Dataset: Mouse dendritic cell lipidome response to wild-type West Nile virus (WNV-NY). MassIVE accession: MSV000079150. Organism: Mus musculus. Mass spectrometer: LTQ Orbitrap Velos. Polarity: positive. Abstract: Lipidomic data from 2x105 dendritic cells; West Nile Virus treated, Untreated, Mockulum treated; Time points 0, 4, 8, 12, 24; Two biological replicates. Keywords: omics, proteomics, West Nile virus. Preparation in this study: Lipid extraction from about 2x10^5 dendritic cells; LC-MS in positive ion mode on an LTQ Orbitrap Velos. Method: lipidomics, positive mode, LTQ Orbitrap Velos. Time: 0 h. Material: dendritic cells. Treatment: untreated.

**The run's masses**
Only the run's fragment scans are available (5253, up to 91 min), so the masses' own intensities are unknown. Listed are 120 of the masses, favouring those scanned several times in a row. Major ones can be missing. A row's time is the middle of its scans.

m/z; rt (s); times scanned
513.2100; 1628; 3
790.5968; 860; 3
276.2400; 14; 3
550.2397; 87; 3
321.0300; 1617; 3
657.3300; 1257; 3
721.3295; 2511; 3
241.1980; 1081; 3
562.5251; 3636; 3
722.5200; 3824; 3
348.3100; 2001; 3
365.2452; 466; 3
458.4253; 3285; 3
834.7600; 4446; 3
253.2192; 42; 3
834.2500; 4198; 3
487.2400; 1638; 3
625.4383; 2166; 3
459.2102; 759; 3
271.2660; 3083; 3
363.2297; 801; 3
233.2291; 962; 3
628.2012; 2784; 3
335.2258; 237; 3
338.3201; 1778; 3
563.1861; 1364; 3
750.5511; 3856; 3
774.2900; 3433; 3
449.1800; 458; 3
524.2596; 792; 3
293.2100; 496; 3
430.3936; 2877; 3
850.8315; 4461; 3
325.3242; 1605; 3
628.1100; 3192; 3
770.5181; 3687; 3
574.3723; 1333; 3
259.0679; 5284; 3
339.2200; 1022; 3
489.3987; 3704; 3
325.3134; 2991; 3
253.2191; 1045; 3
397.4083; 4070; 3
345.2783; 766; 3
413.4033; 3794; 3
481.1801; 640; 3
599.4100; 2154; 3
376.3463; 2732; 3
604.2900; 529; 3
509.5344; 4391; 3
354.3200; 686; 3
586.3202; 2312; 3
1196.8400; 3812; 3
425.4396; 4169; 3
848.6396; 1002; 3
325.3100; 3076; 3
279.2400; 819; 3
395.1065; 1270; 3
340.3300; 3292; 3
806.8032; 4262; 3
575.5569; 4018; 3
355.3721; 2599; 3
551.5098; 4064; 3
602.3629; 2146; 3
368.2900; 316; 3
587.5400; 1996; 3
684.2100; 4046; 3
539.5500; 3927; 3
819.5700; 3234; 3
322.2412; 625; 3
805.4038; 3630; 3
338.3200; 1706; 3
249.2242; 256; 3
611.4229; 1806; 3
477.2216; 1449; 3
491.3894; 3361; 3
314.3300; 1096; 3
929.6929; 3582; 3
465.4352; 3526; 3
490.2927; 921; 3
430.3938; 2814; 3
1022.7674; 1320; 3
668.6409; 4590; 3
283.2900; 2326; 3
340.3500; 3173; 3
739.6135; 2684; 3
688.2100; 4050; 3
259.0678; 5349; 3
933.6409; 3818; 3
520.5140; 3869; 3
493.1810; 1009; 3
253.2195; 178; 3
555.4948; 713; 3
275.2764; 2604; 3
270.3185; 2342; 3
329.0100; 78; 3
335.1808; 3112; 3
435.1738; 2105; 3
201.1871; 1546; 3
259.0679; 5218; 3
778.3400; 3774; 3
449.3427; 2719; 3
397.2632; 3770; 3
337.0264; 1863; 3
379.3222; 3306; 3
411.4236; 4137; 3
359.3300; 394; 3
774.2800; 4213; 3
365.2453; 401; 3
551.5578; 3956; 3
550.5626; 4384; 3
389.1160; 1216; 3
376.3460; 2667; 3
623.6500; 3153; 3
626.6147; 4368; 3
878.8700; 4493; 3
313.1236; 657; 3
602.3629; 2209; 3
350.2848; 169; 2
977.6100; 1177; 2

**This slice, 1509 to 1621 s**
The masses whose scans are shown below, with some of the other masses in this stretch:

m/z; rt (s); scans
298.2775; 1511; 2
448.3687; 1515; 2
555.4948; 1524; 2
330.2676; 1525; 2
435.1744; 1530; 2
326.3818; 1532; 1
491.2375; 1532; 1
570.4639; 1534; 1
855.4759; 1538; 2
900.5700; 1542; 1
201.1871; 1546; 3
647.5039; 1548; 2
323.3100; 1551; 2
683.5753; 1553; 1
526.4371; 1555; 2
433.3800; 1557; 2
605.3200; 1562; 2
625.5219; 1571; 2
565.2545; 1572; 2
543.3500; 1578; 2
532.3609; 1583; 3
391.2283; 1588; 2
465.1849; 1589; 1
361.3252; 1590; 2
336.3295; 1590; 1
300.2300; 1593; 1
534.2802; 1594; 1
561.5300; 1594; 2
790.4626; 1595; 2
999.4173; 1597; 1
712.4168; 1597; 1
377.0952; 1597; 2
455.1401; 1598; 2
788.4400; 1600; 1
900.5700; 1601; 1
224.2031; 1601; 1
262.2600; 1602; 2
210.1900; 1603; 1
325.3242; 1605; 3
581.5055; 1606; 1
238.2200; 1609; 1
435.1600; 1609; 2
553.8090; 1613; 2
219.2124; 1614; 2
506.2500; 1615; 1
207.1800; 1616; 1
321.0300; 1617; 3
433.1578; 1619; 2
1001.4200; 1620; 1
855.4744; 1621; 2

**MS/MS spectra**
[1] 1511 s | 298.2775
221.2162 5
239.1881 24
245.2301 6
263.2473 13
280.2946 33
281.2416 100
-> Ion formula probably C18H36NO2+. This scan alone may not settle the call. Much of the strong signal is not assigned to this ion.

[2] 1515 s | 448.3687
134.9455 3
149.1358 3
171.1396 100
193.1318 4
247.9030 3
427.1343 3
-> Ion formula probably C24H50NO6+.
Peak formulas, by exact mass: 171.1396: C10H19O2+

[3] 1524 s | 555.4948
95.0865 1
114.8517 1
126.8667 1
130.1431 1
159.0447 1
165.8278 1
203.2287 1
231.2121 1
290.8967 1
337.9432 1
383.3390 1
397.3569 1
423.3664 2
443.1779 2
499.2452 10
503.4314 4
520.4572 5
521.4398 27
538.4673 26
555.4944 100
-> Precursor loses NH3 to 538.4673, H2O + NH3 to 520.4572.

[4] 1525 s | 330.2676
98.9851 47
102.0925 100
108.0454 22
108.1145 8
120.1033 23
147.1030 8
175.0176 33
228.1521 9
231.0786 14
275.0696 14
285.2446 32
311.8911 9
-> Precursor loses CH3NO to 285.2446. By mass alone: 120.1033 C5H14NO2+.

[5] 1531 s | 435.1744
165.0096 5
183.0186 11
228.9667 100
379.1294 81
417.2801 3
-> Ion C19H33O7P2+, likely [M+H]+ of C19H32O7P2; structure open. This scan alone may not settle the call.
Possible structures for C19H32O7P2 [M+H]+ (probability): CC(C)(C)c1ccc(OP2OCC(CO)(COP(O)O)CO2)c(C(C)(C)C)c1 (in silico) (0.13) | not listed (0.87)
Peak formulas, by exact mass: 165.0096: CH11O5P2+ | 228.9667: C4H7O7P2+

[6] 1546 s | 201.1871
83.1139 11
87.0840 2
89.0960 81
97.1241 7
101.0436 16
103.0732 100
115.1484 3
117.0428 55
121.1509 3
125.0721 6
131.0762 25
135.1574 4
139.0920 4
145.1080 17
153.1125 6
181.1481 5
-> Ion formula C12H25O2+; adduct and structure open. This scan alone may not settle the call. Much of the strong signal is not assigned to this ion.

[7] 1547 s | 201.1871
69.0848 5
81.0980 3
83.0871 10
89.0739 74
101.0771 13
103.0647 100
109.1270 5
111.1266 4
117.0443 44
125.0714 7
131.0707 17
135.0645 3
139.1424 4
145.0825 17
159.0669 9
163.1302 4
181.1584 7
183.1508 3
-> Ion formula C12H25O2+; adduct and structure open. This scan alone may not settle the call. Much of the strong signal is not assigned to this ion.

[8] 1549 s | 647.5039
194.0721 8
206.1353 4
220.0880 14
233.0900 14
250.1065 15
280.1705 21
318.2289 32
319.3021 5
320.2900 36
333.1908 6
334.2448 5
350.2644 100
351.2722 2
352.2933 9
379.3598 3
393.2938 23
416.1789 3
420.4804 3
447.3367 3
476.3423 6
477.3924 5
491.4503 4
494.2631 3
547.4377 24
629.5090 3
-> Ion C36H68N2NaO6+, likely [M+Na]+ of C36H68N2O6; structure open. This scan alone may not settle the call.
Peak formulas, by exact mass: 250.1065: C11H17NNaO4+ | 318.2289: C16H32NO5+ | 476.3423: C26H47NNaO5+

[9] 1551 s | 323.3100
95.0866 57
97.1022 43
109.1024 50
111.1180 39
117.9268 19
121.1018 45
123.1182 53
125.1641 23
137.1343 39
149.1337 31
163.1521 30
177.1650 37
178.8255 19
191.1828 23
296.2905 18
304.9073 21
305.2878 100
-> By mass alone: 137.1343 C10H17+, 123.1182 C9H15+, 111.1180 C8H15+, 109.1024 C8H13+, 97.1022 C7H13+, 95.0866 C7H11+.

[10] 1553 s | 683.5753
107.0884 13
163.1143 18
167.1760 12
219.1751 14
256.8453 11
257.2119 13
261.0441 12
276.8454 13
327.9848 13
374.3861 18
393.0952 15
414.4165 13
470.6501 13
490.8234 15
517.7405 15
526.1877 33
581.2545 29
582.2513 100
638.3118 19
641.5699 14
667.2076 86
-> Precursor loses C2H2O to 641.5699. By mass alone: 163.1143 C11H15O+.

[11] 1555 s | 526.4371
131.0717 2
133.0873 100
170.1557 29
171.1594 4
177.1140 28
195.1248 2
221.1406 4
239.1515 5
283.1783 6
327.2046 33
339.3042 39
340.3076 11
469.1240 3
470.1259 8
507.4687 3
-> Ion formula probably C27H60NO8+. The call may need more than this one scan.
Peak formulas, by exact mass: 170.1557: C10H20NO+ | 239.1515: C10H23O6+ | 283.1783: C12H27O7+ | 327.2046: C14H31O8+

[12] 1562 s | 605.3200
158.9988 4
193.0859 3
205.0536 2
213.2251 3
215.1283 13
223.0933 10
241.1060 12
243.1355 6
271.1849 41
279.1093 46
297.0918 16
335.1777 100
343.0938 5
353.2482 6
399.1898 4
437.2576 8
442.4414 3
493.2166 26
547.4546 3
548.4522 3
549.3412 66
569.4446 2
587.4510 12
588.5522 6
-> Likely Bis (2,4-di-tert-butylphenyl) pentaerythritol diphosphite, CC(C)(C)c1ccc(OP2OCC3(CO2)COP(Oc2ccc(C(C)(C)C)cc2C(C)(C)C)OC3)c(C(C)(C)C)c1 (C33H50O6P2, [M+H]+). Class: Benzene and substituted derivatives. This scan alone may not settle the call.
Possible structures for C33H50O6P2 [M+H]+ (probability): Bis (2,4-di-tert-butylphenyl) pentaerythritol diphosphite, CC(C)(C)c1ccc(OP2OCC3(CO2)COP(Oc2ccc(C(C)(C)C)cc2C(C)(C)C)OC3)c(C(C)(C)C)c1 (0.73) | not listed (0.27)
Peak formulas, by exact mass: 158.9988: C2H9O4P2+ | 399.1898: C20H33O4P2+

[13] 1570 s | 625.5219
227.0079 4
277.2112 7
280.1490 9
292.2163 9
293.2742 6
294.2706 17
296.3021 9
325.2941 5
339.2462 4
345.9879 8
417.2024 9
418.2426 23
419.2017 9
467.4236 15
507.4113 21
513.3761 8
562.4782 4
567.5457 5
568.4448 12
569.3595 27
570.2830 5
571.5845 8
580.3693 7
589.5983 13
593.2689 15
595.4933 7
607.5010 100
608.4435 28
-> Ion formula probably C36H69N2O6+. Another ion of the same compound would help confirm this.

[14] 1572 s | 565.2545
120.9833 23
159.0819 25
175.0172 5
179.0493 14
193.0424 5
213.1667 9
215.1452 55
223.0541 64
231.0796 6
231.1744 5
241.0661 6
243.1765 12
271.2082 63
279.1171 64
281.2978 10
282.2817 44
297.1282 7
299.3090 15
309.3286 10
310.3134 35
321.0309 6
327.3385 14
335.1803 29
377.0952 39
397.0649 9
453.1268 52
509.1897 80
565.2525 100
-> Ion formula probably C29H43O7P2+.
Peak formulas, by exact mass: 159.0819: C11H11O+ | 175.0172: C6H8O4P+ | 179.0493: C6H12O4P+ | 213.1667: C16H21+ | 215.1452: C15H19O+ | 223.0541: C11H12O3P+ | 231.0796: C10H16O4P+ | 243.1765: C17H23O+ | 271.2082: C19H27O+ | 321.0309: C11H15O7P2+ | 377.0952: C15H23O7P2+ | 397.0649: C17H19O7P2+ | 453.1268: C21H27O7P2+ | 509.1897: C25H35O7P2+ loss of C4H8 | 565.2525: C29H43O7P2+ (precursor)

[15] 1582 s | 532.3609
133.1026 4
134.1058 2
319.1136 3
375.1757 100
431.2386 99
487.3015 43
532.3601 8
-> Precursor loses C2H7N to 487.3015. Formula candidates: C38H46NO+, score 0.56. Top candidate: [M+H]+ of C38H45NO. Assuming C38H46NO+: peaks explained: 487.3015 C36H39O+, 431.2386 C32H31O+, 375.1757 C28H23O+, 133.1026 C10H13+.

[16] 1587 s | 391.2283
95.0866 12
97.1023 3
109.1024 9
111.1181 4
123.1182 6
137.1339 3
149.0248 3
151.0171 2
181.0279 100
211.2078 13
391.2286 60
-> By mass alone: 123.1182 C9H15+, 109.1024 C8H13+, 95.0866 C7H11+.

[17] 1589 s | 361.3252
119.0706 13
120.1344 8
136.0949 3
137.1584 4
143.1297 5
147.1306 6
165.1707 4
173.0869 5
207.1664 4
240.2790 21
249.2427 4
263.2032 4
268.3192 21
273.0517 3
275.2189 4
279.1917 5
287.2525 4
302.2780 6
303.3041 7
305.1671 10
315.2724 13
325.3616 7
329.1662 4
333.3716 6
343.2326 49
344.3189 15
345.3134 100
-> By mass alone: 143.1297 C6H15N4+, 119.0706 C5H11O3+.

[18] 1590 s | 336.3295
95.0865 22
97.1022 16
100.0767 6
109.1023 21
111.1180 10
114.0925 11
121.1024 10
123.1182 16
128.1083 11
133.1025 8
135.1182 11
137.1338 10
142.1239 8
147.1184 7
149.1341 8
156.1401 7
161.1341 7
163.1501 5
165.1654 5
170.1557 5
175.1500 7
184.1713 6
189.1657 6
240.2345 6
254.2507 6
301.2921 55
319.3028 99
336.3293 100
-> Ion formula C22H42NO+; adduct and structure open.
Peak formulas, by exact mass: 95.0865: C7H11+ | 97.1022: C7H13+ | 100.0767: C5H10NO+ | 109.1023: C8H13+ | 111.1180: C8H15+ | 114.0925: C6H12NO+ | 121.1024: C9H13+ | 123.1182: C9H15+ | 128.1083: C7H14NO+ | 133.1025: C10H13+ | 135.1182: C10H15+ | 137.1338: C10H17+ | 142.1239: C8H16NO+ | 147.1184: C11H15+ | 149.1341: C11H17+ | 156.1401: C9H18NO+ | 161.1341: C12H17+ | 163.1501: C12H19+ | 165.1654: C12H21+ | 170.1557: C10H20NO+ | 175.1500: C13H19+ | 184.1713: C11H22NO+ | 240.2345: C15H30NO+ loss of C7H12 | 254.2507: C16H32NO+ loss of C6H10 | 301.2921: C22H37+ loss of H2O + NH3 | 319.3028: C22H39O+ loss of NH3 | 336.3293: C22H42NO+ (precursor)

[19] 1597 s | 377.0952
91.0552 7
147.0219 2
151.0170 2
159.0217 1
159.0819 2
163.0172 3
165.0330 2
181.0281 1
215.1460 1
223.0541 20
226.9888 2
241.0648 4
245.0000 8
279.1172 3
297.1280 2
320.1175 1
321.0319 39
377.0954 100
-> Precursor loses C4H8 to 321.0319. By mass alone: 91.0552 C7H7+.

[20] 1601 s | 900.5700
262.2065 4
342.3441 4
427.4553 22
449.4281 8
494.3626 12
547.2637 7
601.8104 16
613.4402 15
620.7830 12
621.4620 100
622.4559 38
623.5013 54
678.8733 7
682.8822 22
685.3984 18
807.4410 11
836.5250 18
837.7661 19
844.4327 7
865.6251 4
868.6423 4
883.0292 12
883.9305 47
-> Ion formula probably C47H83NO13P+.
Peak formulas, by exact mass: 427.4553: C28H59O2+ | 621.4620: C33H65O10+ | 685.3984: C32H62O13P+

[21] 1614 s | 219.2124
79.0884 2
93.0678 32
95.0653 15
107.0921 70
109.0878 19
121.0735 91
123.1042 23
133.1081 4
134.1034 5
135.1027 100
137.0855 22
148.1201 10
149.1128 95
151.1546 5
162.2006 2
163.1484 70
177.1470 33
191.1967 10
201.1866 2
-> Ion formula C16H27+; adduct and structure open. This scan alone may not settle the call. Much of the strong signal is not assigned to this ion.

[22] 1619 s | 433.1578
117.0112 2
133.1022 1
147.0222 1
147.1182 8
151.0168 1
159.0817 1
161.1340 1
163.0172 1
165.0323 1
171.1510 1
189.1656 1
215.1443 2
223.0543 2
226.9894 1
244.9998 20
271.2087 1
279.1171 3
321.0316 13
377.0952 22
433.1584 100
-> Precursor loses C4H8 to 377.0952. By mass alone: 147.1182 C11H15+. Formula candidates: C24H27NaO4P+, score 0.08.

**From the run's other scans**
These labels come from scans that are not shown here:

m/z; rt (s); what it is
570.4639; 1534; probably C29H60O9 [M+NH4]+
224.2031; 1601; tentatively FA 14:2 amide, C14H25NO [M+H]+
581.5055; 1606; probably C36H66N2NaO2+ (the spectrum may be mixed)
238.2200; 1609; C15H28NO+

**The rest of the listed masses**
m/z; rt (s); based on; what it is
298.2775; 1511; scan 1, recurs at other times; tentatively C18H36NO2+ (the spectrum may be mixed) (perhaps background, or a peak's tail)
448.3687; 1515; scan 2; tentatively C24H50NO6+
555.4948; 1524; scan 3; not assigned
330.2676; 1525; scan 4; not assigned
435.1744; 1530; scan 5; probably C19H32O7P2 [M+H]+
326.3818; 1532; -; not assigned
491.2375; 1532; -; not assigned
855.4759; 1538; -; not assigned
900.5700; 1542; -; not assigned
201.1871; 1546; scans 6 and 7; probably C12H25O2+ (the spectrum may be mixed)
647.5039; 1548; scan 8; probably C36H68N2O6 [M+Na]+
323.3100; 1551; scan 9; not assigned
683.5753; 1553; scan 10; not assigned
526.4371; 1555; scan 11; tentatively C27H60NO8+
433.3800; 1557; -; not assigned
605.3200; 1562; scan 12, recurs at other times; likely Bis (2,4-di-tert-butylphenyl) pentaerythritol diphosphite, C33H50O6P2 [M+H]+, usually a lab contaminant (perhaps background, or a peak's tail)
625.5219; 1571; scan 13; tentatively C36H69N2O6+
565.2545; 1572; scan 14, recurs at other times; tentatively C29H43O7P2+ (perhaps background, or a peak's tail)
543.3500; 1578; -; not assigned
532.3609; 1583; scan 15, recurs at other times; not assigned (perhaps background, or a peak's tail)
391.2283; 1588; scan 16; not assigned
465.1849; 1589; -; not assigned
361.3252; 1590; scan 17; not assigned
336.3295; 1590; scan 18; C22H42NO+
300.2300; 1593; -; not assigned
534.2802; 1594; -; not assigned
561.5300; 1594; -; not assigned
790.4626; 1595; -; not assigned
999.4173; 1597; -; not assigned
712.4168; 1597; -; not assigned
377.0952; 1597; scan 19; not assigned
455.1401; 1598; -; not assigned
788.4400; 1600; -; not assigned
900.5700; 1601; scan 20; tentatively C47H83NO13P+
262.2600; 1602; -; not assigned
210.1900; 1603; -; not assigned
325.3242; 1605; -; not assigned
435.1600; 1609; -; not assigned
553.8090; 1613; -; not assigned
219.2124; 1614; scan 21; probably C16H27+ (the spectrum may be mixed)
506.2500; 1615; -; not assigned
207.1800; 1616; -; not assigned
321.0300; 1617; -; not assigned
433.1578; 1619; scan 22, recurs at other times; not assigned (perhaps background, or a peak's tail)
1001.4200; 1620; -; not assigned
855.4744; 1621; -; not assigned